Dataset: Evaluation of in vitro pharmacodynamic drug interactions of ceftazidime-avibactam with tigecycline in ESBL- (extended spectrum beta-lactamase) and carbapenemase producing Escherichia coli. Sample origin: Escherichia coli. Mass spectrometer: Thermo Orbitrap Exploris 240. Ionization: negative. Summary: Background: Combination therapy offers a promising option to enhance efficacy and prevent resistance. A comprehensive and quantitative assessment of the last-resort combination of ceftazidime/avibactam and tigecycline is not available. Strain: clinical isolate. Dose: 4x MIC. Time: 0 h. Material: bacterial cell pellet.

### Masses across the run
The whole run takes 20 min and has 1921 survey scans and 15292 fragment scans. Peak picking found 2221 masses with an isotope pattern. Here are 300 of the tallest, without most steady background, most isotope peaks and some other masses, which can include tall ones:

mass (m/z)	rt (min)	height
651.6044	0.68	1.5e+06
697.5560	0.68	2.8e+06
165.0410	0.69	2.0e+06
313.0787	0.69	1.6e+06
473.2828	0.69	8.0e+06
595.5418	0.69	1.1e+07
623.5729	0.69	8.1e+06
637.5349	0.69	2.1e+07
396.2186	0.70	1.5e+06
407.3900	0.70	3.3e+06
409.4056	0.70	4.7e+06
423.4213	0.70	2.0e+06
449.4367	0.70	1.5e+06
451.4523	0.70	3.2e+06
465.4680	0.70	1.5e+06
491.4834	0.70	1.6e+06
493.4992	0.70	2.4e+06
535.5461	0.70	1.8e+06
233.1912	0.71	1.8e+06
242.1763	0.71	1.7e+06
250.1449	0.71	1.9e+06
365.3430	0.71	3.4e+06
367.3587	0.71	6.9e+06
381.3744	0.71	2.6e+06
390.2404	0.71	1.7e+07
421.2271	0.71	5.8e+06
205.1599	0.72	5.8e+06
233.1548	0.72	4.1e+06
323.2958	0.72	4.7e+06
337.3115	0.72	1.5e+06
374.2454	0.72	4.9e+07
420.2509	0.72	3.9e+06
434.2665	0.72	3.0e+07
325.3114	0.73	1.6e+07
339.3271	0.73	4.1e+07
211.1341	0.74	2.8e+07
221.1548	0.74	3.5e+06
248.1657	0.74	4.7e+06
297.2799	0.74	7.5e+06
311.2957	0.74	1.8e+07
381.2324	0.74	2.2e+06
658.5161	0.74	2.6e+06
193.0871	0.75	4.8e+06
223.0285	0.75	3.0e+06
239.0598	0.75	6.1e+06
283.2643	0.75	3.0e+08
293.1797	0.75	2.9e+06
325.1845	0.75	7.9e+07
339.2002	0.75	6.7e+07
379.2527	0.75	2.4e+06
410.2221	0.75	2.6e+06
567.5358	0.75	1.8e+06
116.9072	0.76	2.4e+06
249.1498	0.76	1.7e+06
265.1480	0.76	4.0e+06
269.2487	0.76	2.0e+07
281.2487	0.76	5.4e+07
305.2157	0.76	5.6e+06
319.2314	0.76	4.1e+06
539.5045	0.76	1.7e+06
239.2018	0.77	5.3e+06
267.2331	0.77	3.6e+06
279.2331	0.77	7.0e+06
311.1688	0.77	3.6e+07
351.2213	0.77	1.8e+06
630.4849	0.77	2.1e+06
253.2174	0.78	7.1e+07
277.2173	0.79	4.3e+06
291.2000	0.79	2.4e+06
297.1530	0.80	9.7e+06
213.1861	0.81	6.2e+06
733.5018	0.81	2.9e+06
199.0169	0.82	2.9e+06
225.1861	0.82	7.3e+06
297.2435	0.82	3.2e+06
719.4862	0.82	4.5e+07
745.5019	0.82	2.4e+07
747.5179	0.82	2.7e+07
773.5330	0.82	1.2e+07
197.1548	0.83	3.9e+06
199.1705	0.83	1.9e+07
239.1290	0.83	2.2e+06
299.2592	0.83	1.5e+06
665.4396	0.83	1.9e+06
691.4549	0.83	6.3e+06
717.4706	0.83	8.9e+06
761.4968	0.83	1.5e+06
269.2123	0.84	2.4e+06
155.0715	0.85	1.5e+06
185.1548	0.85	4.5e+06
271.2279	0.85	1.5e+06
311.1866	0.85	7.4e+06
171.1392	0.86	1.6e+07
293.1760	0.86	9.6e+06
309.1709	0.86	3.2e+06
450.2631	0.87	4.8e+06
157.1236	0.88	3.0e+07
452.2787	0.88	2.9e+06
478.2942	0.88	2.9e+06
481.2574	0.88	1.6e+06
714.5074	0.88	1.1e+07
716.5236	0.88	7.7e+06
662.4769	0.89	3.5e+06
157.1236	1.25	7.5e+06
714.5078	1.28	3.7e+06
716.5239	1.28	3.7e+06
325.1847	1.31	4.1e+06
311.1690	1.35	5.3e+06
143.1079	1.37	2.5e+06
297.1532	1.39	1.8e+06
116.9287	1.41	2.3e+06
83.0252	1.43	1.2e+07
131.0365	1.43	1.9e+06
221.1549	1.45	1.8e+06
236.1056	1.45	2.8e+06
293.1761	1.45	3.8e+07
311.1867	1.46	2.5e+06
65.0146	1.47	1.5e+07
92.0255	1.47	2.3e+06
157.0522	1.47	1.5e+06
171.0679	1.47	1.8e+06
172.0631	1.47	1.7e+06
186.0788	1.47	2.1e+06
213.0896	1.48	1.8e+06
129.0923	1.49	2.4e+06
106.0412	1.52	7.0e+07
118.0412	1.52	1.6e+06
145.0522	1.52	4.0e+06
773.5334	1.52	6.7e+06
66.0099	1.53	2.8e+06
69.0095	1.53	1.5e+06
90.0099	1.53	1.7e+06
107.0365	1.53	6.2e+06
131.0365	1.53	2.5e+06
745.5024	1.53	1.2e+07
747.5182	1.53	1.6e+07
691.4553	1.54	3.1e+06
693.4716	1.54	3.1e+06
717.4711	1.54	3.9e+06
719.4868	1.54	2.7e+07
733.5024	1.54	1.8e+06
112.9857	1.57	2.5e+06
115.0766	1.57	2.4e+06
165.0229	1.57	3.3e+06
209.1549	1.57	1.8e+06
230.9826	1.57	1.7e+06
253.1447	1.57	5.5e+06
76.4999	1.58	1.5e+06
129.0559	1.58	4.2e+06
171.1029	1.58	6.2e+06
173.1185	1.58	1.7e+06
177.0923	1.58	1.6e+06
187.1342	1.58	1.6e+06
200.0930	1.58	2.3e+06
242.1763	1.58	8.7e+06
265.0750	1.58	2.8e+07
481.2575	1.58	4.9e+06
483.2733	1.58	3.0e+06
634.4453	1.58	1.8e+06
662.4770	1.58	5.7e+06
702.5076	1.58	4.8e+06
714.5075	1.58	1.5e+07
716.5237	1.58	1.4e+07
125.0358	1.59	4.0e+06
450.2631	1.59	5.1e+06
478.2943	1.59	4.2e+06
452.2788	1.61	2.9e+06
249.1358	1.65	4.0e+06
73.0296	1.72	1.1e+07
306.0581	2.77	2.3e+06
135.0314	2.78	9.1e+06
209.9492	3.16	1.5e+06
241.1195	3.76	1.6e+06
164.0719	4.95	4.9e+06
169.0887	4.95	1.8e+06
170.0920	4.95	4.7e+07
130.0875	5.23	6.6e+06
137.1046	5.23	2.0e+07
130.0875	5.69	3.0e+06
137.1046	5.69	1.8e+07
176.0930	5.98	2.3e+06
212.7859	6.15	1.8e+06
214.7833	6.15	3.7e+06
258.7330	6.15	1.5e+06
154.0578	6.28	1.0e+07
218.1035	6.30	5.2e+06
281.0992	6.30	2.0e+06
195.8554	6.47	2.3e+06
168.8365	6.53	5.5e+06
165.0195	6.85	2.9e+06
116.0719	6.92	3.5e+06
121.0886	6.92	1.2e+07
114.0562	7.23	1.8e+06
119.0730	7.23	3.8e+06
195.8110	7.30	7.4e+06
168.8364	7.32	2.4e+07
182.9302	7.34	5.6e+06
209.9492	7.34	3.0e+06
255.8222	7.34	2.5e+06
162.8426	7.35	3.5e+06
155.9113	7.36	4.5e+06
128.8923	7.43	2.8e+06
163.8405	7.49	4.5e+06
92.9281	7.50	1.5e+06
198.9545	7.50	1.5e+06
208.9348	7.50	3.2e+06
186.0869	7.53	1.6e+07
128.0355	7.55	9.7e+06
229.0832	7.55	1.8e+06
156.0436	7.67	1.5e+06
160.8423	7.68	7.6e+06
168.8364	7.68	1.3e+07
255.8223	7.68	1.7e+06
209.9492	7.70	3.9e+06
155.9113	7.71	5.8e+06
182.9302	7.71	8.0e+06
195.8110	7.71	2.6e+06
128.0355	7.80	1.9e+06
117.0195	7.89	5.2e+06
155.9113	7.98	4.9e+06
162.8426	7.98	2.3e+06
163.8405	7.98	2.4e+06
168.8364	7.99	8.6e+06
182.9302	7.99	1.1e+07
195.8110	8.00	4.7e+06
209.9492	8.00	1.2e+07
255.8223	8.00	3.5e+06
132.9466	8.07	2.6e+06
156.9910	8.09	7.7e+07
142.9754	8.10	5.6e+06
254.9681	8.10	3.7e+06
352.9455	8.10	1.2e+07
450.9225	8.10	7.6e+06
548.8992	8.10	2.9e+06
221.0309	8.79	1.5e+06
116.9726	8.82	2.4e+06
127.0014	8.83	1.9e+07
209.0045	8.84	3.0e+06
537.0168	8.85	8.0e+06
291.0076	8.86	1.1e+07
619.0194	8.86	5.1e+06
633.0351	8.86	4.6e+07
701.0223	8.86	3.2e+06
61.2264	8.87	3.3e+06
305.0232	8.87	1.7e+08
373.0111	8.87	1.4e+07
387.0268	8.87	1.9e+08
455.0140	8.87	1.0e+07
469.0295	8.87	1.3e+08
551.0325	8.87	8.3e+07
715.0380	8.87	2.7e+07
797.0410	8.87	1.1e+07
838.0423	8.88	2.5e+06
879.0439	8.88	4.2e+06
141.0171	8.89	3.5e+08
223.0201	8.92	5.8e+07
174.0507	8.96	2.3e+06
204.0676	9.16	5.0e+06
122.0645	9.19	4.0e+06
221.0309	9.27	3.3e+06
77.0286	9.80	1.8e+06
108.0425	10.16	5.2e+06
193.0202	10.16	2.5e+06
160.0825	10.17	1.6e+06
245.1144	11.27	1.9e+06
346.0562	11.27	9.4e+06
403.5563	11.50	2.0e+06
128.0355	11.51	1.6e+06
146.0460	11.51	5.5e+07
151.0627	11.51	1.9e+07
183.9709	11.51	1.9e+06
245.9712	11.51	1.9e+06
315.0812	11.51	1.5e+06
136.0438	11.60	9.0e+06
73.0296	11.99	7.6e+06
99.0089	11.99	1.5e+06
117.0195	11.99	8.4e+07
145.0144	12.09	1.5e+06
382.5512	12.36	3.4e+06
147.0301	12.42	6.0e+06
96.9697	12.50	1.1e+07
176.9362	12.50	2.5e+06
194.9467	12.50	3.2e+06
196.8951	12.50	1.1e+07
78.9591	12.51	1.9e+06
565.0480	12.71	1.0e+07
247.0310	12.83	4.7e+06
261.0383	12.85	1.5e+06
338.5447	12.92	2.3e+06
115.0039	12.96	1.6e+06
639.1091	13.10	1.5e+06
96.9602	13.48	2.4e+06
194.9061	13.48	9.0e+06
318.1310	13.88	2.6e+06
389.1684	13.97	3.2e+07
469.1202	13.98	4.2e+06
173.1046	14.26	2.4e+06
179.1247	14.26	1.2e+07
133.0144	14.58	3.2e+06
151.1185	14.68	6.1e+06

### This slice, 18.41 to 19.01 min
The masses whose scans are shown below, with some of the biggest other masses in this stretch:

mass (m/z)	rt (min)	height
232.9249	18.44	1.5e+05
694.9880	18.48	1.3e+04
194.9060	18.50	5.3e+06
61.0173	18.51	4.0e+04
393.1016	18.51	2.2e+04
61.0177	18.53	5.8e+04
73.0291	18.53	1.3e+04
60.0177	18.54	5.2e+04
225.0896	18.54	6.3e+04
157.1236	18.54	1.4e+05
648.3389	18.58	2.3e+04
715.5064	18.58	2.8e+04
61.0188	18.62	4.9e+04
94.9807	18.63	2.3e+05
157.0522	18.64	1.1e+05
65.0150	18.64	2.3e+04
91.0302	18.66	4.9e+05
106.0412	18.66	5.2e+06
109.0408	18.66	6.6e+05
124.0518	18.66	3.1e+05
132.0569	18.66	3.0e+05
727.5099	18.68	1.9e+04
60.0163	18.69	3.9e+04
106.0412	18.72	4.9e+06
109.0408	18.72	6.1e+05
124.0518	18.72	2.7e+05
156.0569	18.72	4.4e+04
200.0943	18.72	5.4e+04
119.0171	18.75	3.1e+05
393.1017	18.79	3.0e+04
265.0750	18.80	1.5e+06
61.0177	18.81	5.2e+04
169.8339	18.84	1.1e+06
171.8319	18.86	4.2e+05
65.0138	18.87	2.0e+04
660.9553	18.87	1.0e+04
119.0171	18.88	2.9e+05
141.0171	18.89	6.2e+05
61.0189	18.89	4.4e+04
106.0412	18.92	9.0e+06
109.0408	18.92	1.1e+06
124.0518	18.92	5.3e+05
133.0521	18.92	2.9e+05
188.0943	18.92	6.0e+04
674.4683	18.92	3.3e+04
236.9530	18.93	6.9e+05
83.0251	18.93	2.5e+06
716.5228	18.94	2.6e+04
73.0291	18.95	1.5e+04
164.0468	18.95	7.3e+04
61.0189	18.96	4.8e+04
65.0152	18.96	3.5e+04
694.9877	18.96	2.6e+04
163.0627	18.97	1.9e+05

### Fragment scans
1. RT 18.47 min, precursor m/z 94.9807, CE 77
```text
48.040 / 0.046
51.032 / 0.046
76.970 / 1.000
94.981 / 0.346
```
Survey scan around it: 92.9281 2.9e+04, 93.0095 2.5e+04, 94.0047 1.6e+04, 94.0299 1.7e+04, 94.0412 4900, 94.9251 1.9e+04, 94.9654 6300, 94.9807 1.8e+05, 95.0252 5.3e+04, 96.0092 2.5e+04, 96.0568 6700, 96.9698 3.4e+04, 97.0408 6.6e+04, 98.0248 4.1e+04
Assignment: The ion is CH3O3S-. A better scan would help confirm this.
Candidates for CH4O3S [M-H]-, with the chance of each: Methanesulfonic acid, CS(=O)(=O)O 0.23 | C=S(=O)(O)O 0.04 | none of these 0.73
Peak formulas, by exact mass: 76.970 = CHO2S- | 94.981 = CH3O3S- precursor

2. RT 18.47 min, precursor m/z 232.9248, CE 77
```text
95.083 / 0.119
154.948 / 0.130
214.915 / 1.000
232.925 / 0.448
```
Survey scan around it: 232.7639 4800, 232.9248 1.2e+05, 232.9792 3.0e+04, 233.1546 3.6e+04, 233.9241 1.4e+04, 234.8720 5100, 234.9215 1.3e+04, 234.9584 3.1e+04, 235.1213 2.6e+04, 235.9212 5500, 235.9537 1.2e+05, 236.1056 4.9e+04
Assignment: Reads as inorganic or metal-containing ion. A better scan would help confirm this.

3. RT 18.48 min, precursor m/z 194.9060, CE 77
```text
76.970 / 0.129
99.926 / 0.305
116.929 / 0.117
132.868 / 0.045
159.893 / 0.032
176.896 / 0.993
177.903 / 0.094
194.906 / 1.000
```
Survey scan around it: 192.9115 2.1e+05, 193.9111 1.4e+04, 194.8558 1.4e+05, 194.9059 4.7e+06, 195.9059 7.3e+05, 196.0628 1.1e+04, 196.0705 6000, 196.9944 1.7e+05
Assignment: Reads as inorganic or metal-containing ion.

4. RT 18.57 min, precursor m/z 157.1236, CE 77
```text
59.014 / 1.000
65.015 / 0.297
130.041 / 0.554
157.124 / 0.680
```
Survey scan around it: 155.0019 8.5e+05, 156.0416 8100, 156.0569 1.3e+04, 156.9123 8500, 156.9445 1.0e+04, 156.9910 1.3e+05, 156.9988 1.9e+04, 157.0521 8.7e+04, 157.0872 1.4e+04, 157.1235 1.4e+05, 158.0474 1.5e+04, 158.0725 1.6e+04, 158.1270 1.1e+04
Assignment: Ion C9H17O2-, likely [M-H]- of C9H18O2; structure open.
Peak formulas, by exact mass: 59.014 = C2H3O2- | 157.124 = C9H17O2- precursor

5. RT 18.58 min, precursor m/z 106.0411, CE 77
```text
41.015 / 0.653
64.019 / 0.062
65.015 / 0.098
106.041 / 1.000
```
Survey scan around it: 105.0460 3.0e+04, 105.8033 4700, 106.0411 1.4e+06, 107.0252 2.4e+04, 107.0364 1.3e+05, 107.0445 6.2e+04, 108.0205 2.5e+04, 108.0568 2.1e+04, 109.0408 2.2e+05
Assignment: Ion C5H4N3-, likely [M-H]- of C5H5N3; structure open.
Candidates for C5H5N3 [M-H]-, with the chance of each: 5-ethynyl-1H-imidazol-2-amine, C#Cc1cnc(N)[nH]1 0.10 | CC(CC#N)=NC#N (in silico) 0.04 | none of these 0.86
Peak formulas, by exact mass: 64.019 = C4H2N- | 65.015 = C3HN2- | 106.041 = C5H4N3- precursor

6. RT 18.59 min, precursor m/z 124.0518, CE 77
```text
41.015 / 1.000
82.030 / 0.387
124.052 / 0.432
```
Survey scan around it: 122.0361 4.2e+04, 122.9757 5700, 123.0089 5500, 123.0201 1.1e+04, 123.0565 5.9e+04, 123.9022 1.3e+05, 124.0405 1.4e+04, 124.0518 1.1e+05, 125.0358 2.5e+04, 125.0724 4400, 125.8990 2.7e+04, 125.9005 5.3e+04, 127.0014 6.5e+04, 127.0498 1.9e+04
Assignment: The ion is C5H6N3O-.
Peak formulas, by exact mass: 82.030 = C4H4NO- | 124.052 = C5H6N3O- precursor

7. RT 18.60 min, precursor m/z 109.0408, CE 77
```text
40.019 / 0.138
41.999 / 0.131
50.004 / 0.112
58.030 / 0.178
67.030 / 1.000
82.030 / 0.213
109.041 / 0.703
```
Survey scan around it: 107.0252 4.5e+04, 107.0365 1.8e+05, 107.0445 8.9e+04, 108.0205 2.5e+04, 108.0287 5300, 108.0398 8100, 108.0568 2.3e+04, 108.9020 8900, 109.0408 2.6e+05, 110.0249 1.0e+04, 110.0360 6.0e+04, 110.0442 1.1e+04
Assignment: Ion C5H5N2O-, likely [M-H]- of C5H6N2O; structure open.
Candidates for C5H6N2O [M-H]-, with the chance of each: N-[(Z)-2-cyanoethenyl]acetamide, CC(=O)NC=CC#N 0.30 | N-(1-cyanoethenyl)acetamide, C=C(C#N)NC(C)=O 0.08 | none of these 0.62
Peak formulas, by exact mass: 40.019 = C2H2N- | 41.999 = CNO- | 50.004 = C3N- | 67.030 = C3H3N2- | 82.030 = C4H4NO- | 109.041 = C5H5N2O- precursor

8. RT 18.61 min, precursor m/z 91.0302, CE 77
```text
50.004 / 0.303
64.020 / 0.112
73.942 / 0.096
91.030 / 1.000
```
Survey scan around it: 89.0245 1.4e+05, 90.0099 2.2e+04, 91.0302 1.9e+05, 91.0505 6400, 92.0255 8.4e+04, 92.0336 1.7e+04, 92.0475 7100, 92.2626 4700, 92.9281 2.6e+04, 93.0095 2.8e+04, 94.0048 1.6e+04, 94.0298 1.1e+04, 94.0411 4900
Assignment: Ion C5H3N2-, likely [M-H]- of C5H4N2; structure open.
Candidates for C5H4N2 [M-H]-, with the chance of each: Pyrrole-2-carbonitrile, N#Cc1ccc[nH]1 0.26 | 1H-pyrrole-3-carbonitrile, N#Cc1cc[nH]c1 0.09 | 5-azabicyclo[2.1.0]pent-1-ene-2-carbonitrile, N#CC1=C2NC2C1 0.03 | none of these 0.62
Peak formulas, by exact mass: 50.004 = C3N- | 64.020 = C4H2N- | 91.030 = C5H3N2- precursor

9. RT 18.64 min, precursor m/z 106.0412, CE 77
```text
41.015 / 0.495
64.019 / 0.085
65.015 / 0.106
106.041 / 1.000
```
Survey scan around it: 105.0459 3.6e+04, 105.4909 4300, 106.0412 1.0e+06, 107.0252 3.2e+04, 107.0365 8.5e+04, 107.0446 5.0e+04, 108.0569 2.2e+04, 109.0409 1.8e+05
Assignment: Ion C5H4N3-, likely [M-H]- of C5H5N3; structure open.
Candidates for C5H5N3 [M-H]-, with the chance of each: 5-ethynyl-1H-imidazol-2-amine, C#Cc1cnc(N)[nH]1 0.10 | CC(CC#N)=NC#N (in silico) 0.04 | none of these 0.86
Peak formulas, by exact mass: 64.019 = C4H2N- | 65.015 = C3HN2- | 106.041 = C5H4N3- precursor

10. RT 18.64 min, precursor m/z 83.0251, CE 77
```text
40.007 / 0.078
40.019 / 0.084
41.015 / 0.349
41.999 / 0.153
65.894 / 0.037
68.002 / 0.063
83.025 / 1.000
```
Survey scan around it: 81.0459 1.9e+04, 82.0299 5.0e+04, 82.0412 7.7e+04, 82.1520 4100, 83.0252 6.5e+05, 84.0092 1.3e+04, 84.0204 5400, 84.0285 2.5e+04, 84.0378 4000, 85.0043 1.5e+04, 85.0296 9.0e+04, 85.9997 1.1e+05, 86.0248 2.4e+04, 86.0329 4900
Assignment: The ion is C3H3N2O-.
Peak formulas, by exact mass: 40.019 = C2H2N- | 41.999 = CNO- | 68.002 = C2N2O-• | 83.025 = C3H3N2O- precursor

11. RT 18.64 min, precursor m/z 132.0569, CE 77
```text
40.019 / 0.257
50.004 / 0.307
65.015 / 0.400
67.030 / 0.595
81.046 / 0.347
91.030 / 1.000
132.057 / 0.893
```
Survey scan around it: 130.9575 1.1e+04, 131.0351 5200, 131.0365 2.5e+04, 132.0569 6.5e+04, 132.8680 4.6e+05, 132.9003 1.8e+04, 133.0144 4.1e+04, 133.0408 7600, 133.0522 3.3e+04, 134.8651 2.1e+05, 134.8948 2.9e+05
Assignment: The ion is C7H6N3-.
Peak formulas, by exact mass: 40.019 = C2H2N- | 50.004 = C3N- | 65.015 = C3HN2- | 67.030 = C3H3N2- | 91.030 = C5H3N2- | 132.057 = C7H6N3- precursor

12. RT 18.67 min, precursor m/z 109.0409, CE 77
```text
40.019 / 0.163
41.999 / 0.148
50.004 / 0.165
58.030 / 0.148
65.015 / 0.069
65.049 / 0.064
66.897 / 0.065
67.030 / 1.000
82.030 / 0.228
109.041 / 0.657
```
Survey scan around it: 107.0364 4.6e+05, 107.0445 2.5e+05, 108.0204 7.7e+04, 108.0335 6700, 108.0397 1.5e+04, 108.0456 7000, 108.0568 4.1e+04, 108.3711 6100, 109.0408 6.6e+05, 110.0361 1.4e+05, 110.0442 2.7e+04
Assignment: Ion C5H5N2O-, likely [M-H]- of C5H6N2O; structure open.
Candidates for C5H6N2O [M-H]-, with the chance of each: N-[(Z)-2-cyanoethenyl]acetamide, CC(=O)NC=CC#N 0.30 | N-(1-cyanoethenyl)acetamide, C=C(C#N)NC(C)=O 0.08 | none of these 0.62
Peak formulas, by exact mass: 40.019 = C2H2N- | 41.999 = CNO- | 50.004 = C3N- | 65.015 = C3HN2- | 67.030 = C3H3N2- | 82.030 = C4H4NO- | 109.041 = C5H5N2O- precursor

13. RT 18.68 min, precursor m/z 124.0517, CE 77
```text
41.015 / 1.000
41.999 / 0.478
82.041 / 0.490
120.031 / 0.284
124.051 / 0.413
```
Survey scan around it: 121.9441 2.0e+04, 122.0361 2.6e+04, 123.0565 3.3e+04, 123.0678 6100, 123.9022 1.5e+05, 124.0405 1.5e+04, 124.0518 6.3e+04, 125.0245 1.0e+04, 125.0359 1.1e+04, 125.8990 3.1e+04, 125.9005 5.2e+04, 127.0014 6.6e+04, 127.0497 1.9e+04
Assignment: Ion C5H6N3O-, likely [M-H]- of C5H7N3O; structure open.
Candidates for C5H7N3O [M-H]-, with the chance of each: CC1=NC(=N)NC(=O)C1 (in silico) 0.06 | 6-amino-2-imino-3H-pyridin-4-ol, N=C1CC(O)=CC(N)=N1 0.04 | none of these 0.90
Peak formulas, by exact mass: 41.999 = CNO- | 82.041 = C3H4N3- | 124.051 = C5H6N3O- precursor

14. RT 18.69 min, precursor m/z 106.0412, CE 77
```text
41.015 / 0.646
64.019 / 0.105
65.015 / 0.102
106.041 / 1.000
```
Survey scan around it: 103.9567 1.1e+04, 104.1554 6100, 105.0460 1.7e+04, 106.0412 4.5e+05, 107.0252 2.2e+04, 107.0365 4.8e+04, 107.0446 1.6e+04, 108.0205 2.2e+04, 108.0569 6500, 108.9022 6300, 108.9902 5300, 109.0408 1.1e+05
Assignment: Ion C5H4N3-, likely [M-H]- of C5H5N3; structure open.
Candidates for C5H5N3 [M-H]-, with the chance of each: 5-ethynyl-1H-imidazol-2-amine, C#Cc1cnc(N)[nH]1 0.10 | CC(CC#N)=NC#N (in silico) 0.04 | none of these 0.86
Peak formulas, by exact mass: 64.019 = C4H2N- | 65.015 = C3HN2- | 106.041 = C5H4N3- precursor

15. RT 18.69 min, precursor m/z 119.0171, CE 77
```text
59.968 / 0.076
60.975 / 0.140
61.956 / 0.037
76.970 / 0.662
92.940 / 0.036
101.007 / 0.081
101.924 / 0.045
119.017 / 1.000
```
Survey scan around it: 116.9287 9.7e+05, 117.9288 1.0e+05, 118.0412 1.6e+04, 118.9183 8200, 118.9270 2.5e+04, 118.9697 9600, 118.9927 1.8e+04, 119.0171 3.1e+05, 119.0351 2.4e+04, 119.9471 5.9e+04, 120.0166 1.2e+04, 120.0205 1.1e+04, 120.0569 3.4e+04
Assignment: Best ion formula, uncertain: C4H7O2S-. Class: Sulfonyls.
Peak formulas, by exact mass: 60.975 = CHOS- | 76.970 = CHO2S- | 101.007 = C4H5OS- | 119.017 = C4H7O2S- precursor

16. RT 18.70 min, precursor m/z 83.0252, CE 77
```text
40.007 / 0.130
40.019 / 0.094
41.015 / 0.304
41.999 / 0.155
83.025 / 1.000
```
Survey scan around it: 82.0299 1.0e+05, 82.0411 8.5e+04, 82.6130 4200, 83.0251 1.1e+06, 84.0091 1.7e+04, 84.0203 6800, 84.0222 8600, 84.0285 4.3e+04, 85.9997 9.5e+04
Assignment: The ion is C3H3N2O-.
Peak formulas, by exact mass: 40.019 = C2H2N- | 41.999 = CNO- | 83.025 = C3H3N2O- precursor

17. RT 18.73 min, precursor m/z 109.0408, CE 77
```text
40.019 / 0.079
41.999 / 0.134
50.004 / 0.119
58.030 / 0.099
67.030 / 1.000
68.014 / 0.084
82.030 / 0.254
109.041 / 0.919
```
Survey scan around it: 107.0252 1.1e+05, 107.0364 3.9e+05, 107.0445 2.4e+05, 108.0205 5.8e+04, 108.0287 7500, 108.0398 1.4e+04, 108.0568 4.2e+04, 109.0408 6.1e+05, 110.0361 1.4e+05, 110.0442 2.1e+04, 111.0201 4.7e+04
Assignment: Ion C5H5N2O-, likely [M-H]- of C5H6N2O; structure open.
Candidates for C5H6N2O [M-H]-, with the chance of each: N-[(Z)-2-cyanoethenyl]acetamide, CC(=O)NC=CC#N 0.30 | N-(1-cyanoethenyl)acetamide, C=C(C#N)NC(C)=O 0.08 | none of these 0.62
Peak formulas, by exact mass: 40.019 = C2H2N- | 41.999 = CNO- | 50.004 = C3N- | 67.030 = C3H3N2- | 68.014 = C3H2NO- | 82.030 = C4H4NO- | 109.041 = C5H5N2O- precursor

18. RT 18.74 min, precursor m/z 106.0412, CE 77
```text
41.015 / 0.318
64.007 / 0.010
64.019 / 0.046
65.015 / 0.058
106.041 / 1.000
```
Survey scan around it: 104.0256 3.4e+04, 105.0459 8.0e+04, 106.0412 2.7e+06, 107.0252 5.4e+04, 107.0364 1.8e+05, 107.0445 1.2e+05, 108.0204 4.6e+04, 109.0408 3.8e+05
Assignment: Ion C5H4N3-, likely [M-H]- of C5H5N3; structure open.
Candidates for C5H5N3 [M-H]-, with the chance of each: 5-ethynyl-1H-imidazol-2-amine, C#Cc1cnc(N)[nH]1 0.10 | CC(CC#N)=NC#N (in silico) 0.04 | none of these 0.86
Peak formulas, by exact mass: 64.019 = C4H2N- | 65.015 = C3HN2- | 106.041 = C5H4N3- precursor

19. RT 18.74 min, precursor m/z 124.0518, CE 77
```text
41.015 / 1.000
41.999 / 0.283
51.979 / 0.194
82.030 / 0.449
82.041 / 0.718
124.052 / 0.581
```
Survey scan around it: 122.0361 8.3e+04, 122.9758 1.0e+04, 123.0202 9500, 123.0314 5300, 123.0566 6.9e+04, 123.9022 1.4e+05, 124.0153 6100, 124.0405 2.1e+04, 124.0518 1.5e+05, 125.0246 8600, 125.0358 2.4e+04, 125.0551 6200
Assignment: The ion is C5H6N3O-.
Peak formulas, by exact mass: 41.999 = CNO- | 82.030 = C4H4NO- | 82.041 = C3H4N3- | 124.052 = C5H6N3O- precursor

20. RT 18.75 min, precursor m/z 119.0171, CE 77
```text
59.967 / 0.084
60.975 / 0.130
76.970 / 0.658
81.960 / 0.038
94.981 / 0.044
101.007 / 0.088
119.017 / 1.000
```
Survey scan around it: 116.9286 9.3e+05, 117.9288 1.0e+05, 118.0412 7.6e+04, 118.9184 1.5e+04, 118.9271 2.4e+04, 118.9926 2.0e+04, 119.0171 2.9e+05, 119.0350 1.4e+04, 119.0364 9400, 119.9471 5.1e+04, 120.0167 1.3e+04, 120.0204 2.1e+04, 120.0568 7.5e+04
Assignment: Best ion formula, uncertain: C4H7O2S-.
Peak formulas, by exact mass: 60.975 = CHOS- | 76.970 = CHO2S- | 101.007 = C4H5OS- | 119.017 = C4H7O2S- precursor

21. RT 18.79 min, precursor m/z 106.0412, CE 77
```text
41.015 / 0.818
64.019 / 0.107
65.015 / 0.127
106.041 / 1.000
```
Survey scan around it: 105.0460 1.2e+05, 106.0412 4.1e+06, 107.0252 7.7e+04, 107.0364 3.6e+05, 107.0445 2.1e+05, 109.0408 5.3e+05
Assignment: Ion C5H4N3-, likely [M-H]- of C5H5N3; structure open.
Candidates for C5H5N3 [M-H]-, with the chance of each: 5-ethynyl-1H-imidazol-2-amine, C#Cc1cnc(N)[nH]1 0.10 | CC(CC#N)=NC#N (in silico) 0.04 | none of these 0.86
Peak formulas, by exact mass: 64.019 = C4H2N- | 65.015 = C3HN2- | 106.041 = C5H4N3- precursor

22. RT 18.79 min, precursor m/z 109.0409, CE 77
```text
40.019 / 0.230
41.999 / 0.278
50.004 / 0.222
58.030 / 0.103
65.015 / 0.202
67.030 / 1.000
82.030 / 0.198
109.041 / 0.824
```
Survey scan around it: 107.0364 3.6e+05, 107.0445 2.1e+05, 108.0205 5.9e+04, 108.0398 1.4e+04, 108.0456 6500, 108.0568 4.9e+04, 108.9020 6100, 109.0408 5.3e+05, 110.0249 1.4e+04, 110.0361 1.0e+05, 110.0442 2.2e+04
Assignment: Ion C5H5N2O-, likely [M-H]- of C5H6N2O; structure open.
Candidates for C5H6N2O [M-H]-, with the chance of each: N-[(Z)-2-cyanoethenyl]acetamide, CC(=O)NC=CC#N 0.30 | N-(1-cyanoethenyl)acetamide, C=C(C#N)NC(C)=O 0.08 | none of these 0.62
Peak formulas, by exact mass: 40.019 = C2H2N- | 41.999 = CNO- | 50.004 = C3N- | 65.015 = C3HN2- | 67.030 = C3H3N2- | 82.030 = C4H4NO- | 109.041 = C5H5N2O- precursor

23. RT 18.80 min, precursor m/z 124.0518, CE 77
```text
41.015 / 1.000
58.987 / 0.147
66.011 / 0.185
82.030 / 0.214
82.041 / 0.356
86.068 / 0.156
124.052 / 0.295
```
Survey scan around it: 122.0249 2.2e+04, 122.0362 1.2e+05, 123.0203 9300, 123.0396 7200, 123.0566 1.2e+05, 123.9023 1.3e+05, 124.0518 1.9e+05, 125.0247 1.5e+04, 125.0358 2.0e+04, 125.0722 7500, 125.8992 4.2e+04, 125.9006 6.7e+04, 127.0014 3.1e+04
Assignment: The ion is C5H6N3O-.
Peak formulas, by exact mass: 82.030 = C4H4NO- | 82.041 = C3H4N3- | 124.052 = C5H6N3O- precursor

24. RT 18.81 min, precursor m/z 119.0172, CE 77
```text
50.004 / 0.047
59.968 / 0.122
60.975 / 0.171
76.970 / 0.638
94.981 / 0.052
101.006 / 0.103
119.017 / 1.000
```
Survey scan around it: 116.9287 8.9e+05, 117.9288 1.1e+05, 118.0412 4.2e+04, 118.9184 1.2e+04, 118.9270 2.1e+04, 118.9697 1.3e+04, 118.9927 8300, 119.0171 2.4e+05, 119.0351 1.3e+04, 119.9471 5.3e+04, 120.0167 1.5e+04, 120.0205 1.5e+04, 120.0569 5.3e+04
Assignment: Best ion formula, uncertain: C4H7O2S-. Class: Sulfonyls.
Peak formulas, by exact mass: 60.975 = CHOS- | 76.970 = CHO2S- | 101.006 = C4H5OS- | 119.017 = C4H7O2S- precursor

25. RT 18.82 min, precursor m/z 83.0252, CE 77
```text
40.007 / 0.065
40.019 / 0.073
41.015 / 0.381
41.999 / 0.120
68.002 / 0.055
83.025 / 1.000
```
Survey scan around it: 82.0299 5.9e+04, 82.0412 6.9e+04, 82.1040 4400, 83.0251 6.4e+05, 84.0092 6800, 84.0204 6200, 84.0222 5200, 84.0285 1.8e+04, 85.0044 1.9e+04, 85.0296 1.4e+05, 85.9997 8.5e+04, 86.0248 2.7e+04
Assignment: Ion C3H3N2O-, likely [M-H]- of C3H4N2O; structure open.
Candidates for C3H4N2O [M-H]-, with the chance of each: N-cyanoacetamide, CC(=O)NC#N 0.31 | none of these 0.69
Peak formulas, by exact mass: 40.019 = C2H2N- | 41.999 = CNO- | 68.002 = C2N2O-• | 83.025 = C3H3N2O- precursor

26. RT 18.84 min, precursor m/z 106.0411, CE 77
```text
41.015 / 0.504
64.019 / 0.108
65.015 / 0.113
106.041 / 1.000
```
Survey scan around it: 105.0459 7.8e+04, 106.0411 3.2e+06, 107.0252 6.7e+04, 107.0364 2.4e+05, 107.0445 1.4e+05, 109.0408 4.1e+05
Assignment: The ion is C5H4N3-.
Peak formulas, by exact mass: 64.019 = C4H2N- | 65.015 = C3HN2- | 106.041 = C5H4N3- precursor

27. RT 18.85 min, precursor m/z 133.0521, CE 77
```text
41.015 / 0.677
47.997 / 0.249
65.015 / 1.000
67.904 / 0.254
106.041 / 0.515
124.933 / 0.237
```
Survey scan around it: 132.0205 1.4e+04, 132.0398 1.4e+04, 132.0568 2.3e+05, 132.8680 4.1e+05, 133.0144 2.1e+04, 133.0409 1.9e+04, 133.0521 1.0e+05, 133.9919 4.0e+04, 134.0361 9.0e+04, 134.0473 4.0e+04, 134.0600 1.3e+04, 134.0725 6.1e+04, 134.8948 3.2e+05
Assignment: The ion is C6H5N4-.
Peak formulas, by exact mass: 65.015 = C3HN2- | 106.041 = C5H4N3-

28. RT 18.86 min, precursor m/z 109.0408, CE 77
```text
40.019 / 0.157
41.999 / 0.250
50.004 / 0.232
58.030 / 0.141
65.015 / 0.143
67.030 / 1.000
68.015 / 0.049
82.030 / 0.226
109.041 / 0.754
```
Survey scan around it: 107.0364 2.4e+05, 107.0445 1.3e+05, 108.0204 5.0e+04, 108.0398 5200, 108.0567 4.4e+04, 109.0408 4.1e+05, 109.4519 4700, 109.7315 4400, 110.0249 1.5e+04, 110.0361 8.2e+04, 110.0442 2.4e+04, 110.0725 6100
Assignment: Ion C5H5N2O-, likely [M-H]- of C5H6N2O; structure open.
Candidates for C5H6N2O [M-H]-, with the chance of each: N-[(Z)-2-cyanoethenyl]acetamide, CC(=O)NC=CC#N 0.30 | N-(1-cyanoethenyl)acetamide, C=C(C#N)NC(C)=O 0.08 | none of these 0.62
Peak formulas, by exact mass: 40.019 = C2H2N- | 41.999 = CNO- | 50.004 = C3N- | 65.015 = C3HN2- | 67.030 = C3H3N2- | 68.015 = C3H2NO- | 82.030 = C4H4NO- | 109.041 = C5H5N2O- precursor

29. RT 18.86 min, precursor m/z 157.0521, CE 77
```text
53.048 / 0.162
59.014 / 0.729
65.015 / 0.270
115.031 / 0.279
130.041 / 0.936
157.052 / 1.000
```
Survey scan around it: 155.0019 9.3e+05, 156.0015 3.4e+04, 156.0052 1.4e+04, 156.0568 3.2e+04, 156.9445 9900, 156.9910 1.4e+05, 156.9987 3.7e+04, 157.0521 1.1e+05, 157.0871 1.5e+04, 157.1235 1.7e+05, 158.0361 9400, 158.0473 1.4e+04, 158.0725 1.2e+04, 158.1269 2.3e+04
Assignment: Ion C8H5N4-, likely [M-H]- of C8H6N4; structure open.
Candidates for C8H6N4 [M-H]-, with the chance of each: [3-(cyanoamino)phenyl]cyanamide, N#CNc1cccc(NC#N)c1 0.06 | [2-(cyanoamino)phenyl]cyanamide, N#CNc1ccccc1NC#N 0.06 | quinoxaline-2,3-diimine, N=C1N=c2ccccc2=NC1=N 0.05 | [4-(cyanoamino)phenyl]cyanamide, N#CNc1ccc(NC#N)cc1 0.04 | none of these 0.79
Peak formulas, by exact mass: 65.015 = C3HN2- | 130.041 = C7H4N3- | 157.052 = C8H5N4- precursor

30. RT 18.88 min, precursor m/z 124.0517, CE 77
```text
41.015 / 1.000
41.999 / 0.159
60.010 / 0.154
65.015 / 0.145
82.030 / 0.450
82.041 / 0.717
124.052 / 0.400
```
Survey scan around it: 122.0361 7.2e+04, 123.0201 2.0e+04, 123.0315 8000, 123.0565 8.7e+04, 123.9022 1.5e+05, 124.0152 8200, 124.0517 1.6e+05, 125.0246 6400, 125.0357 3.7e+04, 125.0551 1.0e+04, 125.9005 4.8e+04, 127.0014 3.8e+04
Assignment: The ion is C5H6N3O-.
Peak formulas, by exact mass: 41.999 = CNO- | 65.015 = C3HN2- | 82.030 = C4H4NO- | 82.041 = C3H4N3- | 124.052 = C5H6N3O- precursor

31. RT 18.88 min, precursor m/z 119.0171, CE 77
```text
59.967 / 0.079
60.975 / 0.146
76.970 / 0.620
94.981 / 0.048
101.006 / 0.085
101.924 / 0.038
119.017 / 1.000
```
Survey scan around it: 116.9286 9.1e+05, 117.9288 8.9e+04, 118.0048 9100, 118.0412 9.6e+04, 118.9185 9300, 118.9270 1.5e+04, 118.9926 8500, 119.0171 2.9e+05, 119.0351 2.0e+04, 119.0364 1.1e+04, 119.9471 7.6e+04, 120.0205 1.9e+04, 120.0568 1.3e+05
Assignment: Best ion formula, uncertain: C4H7O2S-.
Peak formulas, by exact mass: 60.975 = CHOS- | 76.970 = CHO2S- | 101.006 = C4H5OS- | 119.017 = C4H7O2S- precursor

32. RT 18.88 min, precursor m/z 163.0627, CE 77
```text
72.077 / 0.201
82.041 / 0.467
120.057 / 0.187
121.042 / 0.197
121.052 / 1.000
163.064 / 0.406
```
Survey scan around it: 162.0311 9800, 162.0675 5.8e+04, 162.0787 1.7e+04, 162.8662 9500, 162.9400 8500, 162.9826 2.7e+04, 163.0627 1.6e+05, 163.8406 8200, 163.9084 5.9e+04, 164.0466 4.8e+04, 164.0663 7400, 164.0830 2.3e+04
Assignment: Ion C7H7N4O-, likely [M-H]- of C7H8N4O; structure open.
Peak formulas, by exact mass: 82.041 = C3H4N3- | 120.057 = C6H6N3- | 121.052 = C5H5N4- | 163.064 = C7H7N4O- precursor

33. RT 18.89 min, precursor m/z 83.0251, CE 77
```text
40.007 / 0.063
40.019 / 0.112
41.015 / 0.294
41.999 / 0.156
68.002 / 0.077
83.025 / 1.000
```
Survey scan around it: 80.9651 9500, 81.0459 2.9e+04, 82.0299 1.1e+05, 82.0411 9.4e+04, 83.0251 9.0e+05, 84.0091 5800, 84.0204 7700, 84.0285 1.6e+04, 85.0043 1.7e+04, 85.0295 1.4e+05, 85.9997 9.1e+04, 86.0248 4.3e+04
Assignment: The ion is C3H3N2O-.
Peak formulas, by exact mass: 40.019 = C2H2N- | 41.999 = CNO- | 68.002 = C2N2O-• | 83.025 = C3H3N2O- precursor

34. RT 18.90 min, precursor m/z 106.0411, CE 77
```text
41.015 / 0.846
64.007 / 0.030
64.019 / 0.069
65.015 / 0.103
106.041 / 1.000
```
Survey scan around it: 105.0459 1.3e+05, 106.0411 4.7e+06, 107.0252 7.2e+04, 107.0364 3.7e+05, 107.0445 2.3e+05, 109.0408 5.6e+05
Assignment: Ion C5H4N3-, likely [M-H]- of C5H5N3; structure open.
Candidates for C5H5N3 [M-H]-, with the chance of each: 5-ethynyl-1H-imidazol-2-amine, C#Cc1cnc(N)[nH]1 0.10 | CC(CC#N)=NC#N (in silico) 0.04 | none of these 0.86
Peak formulas, by exact mass: 64.019 = C4H2N- | 65.015 = C3HN2- | 106.041 = C5H4N3- precursor

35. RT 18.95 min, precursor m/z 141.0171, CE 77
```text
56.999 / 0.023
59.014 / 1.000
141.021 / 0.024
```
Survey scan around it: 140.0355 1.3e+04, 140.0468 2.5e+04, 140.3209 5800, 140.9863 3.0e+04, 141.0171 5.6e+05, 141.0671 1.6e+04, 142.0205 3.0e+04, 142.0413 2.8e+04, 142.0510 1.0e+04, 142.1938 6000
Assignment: Best ion formula, uncertain: C4H6NaO4-. Another ion of the same compound would help confirm this.
Peak formulas, by exact mass: 59.014 = C2H3O2-

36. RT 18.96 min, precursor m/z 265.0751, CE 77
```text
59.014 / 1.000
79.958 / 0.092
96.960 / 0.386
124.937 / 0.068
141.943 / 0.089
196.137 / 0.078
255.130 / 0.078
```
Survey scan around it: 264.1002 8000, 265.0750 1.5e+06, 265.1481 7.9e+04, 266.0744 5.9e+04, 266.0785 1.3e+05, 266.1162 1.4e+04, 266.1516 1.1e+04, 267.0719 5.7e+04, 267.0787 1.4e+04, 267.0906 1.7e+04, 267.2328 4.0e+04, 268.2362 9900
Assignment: The ion is C10H17O6S-. A better scan would help confirm this.
Peak formulas, by exact mass: 59.014 = C2H3O2- | 96.960 = HO4S-

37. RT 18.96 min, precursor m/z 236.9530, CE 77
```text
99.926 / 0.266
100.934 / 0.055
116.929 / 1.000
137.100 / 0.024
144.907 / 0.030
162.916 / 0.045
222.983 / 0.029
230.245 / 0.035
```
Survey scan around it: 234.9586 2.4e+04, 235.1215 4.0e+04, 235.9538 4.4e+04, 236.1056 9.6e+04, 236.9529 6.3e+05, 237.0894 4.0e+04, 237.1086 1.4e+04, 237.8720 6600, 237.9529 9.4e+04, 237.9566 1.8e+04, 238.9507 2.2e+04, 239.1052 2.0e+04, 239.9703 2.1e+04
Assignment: Reads as inorganic or metal-containing ion. A better scan would help confirm this.

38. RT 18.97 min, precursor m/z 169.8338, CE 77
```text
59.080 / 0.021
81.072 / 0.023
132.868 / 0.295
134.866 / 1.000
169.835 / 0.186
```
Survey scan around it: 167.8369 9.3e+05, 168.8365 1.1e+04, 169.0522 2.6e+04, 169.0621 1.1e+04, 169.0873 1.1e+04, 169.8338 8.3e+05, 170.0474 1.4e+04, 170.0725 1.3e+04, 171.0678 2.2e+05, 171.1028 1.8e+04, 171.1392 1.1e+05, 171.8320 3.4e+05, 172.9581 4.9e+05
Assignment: Reads as inorganic or metal-containing ion.

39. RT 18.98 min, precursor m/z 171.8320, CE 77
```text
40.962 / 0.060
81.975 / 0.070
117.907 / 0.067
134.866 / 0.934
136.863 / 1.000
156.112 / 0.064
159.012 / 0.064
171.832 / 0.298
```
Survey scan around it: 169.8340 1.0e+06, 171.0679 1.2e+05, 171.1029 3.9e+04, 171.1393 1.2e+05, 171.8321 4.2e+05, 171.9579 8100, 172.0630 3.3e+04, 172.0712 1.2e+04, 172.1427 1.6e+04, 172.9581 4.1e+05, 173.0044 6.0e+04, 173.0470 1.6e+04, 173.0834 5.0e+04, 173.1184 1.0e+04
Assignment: Reads as inorganic or metal-containing ion.

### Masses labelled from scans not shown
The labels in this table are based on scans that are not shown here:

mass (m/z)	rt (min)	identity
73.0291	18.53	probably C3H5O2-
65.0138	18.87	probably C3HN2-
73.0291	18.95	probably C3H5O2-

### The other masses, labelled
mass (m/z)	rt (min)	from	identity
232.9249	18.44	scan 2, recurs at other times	probably an inorganic or metal-containing ion (perhaps background, or a peak's tail)
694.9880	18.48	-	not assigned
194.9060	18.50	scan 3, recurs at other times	probably an inorganic or metal-containing ion (perhaps background, or a peak's tail)
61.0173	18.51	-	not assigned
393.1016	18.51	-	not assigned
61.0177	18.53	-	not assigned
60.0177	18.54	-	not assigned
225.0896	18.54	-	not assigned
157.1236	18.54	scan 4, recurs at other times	probably C9H18O2 [M-H]- (perhaps background, or a peak's tail)
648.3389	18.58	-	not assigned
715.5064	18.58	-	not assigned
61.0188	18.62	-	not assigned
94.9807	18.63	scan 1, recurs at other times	probably CH3O3S- (perhaps background, or a peak's tail)
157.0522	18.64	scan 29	probably C8H6N4 [M-H]-
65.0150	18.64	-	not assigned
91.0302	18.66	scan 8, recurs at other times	probably C5H4N2 [M-H]- (perhaps background, or a peak's tail)
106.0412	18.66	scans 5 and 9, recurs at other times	probably C5H5N3 [M-H]- (perhaps background, or a peak's tail)
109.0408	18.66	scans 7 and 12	probably C5H6N2O [M-H]-
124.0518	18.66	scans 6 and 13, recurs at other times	probably C5H7N3O [M-H]- (perhaps background, or a peak's tail)
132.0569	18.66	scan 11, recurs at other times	C7H6N3- (perhaps background, or a peak's tail)
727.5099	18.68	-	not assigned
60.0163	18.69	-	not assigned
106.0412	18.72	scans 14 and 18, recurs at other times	probably C5H5N3 [M-H]- (perhaps background, or a peak's tail)
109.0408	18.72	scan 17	probably C5H6N2O [M-H]-
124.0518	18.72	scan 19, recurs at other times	C5H6N3O- (perhaps background, or a peak's tail)
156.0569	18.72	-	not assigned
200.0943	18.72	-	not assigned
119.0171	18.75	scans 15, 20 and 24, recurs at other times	tentatively C4H7O2S- (perhaps background, or a peak's tail)
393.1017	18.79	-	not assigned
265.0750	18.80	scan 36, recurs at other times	probably C10H17O6S- (perhaps background, or a peak's tail)
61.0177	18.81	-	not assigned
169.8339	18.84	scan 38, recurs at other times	probably an inorganic or metal-containing ion (perhaps background, or a peak's tail)
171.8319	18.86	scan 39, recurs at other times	probably an inorganic or metal-containing ion (perhaps background, or a peak's tail)
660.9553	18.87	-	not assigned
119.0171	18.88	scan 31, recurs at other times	tentatively C4H7O2S- (perhaps background, or a peak's tail)
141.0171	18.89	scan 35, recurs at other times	tentatively C4H6NaO4- (perhaps background, or a peak's tail)
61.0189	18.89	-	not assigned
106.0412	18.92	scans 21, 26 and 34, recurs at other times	probably C5H5N3 [M-H]- (perhaps background, or a peak's tail)
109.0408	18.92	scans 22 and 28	probably C5H6N2O [M-H]-
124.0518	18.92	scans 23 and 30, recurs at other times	C5H6N3O- (perhaps background, or a peak's tail)
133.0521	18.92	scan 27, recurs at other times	C6H5N4- (perhaps background, or a peak's tail)
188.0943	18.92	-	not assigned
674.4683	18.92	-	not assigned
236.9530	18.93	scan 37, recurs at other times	probably an inorganic or metal-containing ion (perhaps background, or a peak's tail)
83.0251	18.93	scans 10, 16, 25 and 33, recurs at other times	probably C3H4N2O [M-H]- (perhaps background, or a peak's tail)
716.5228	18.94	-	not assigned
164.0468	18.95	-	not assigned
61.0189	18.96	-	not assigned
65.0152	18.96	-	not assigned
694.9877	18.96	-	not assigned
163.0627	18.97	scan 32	probably C7H8N4O [M-H]-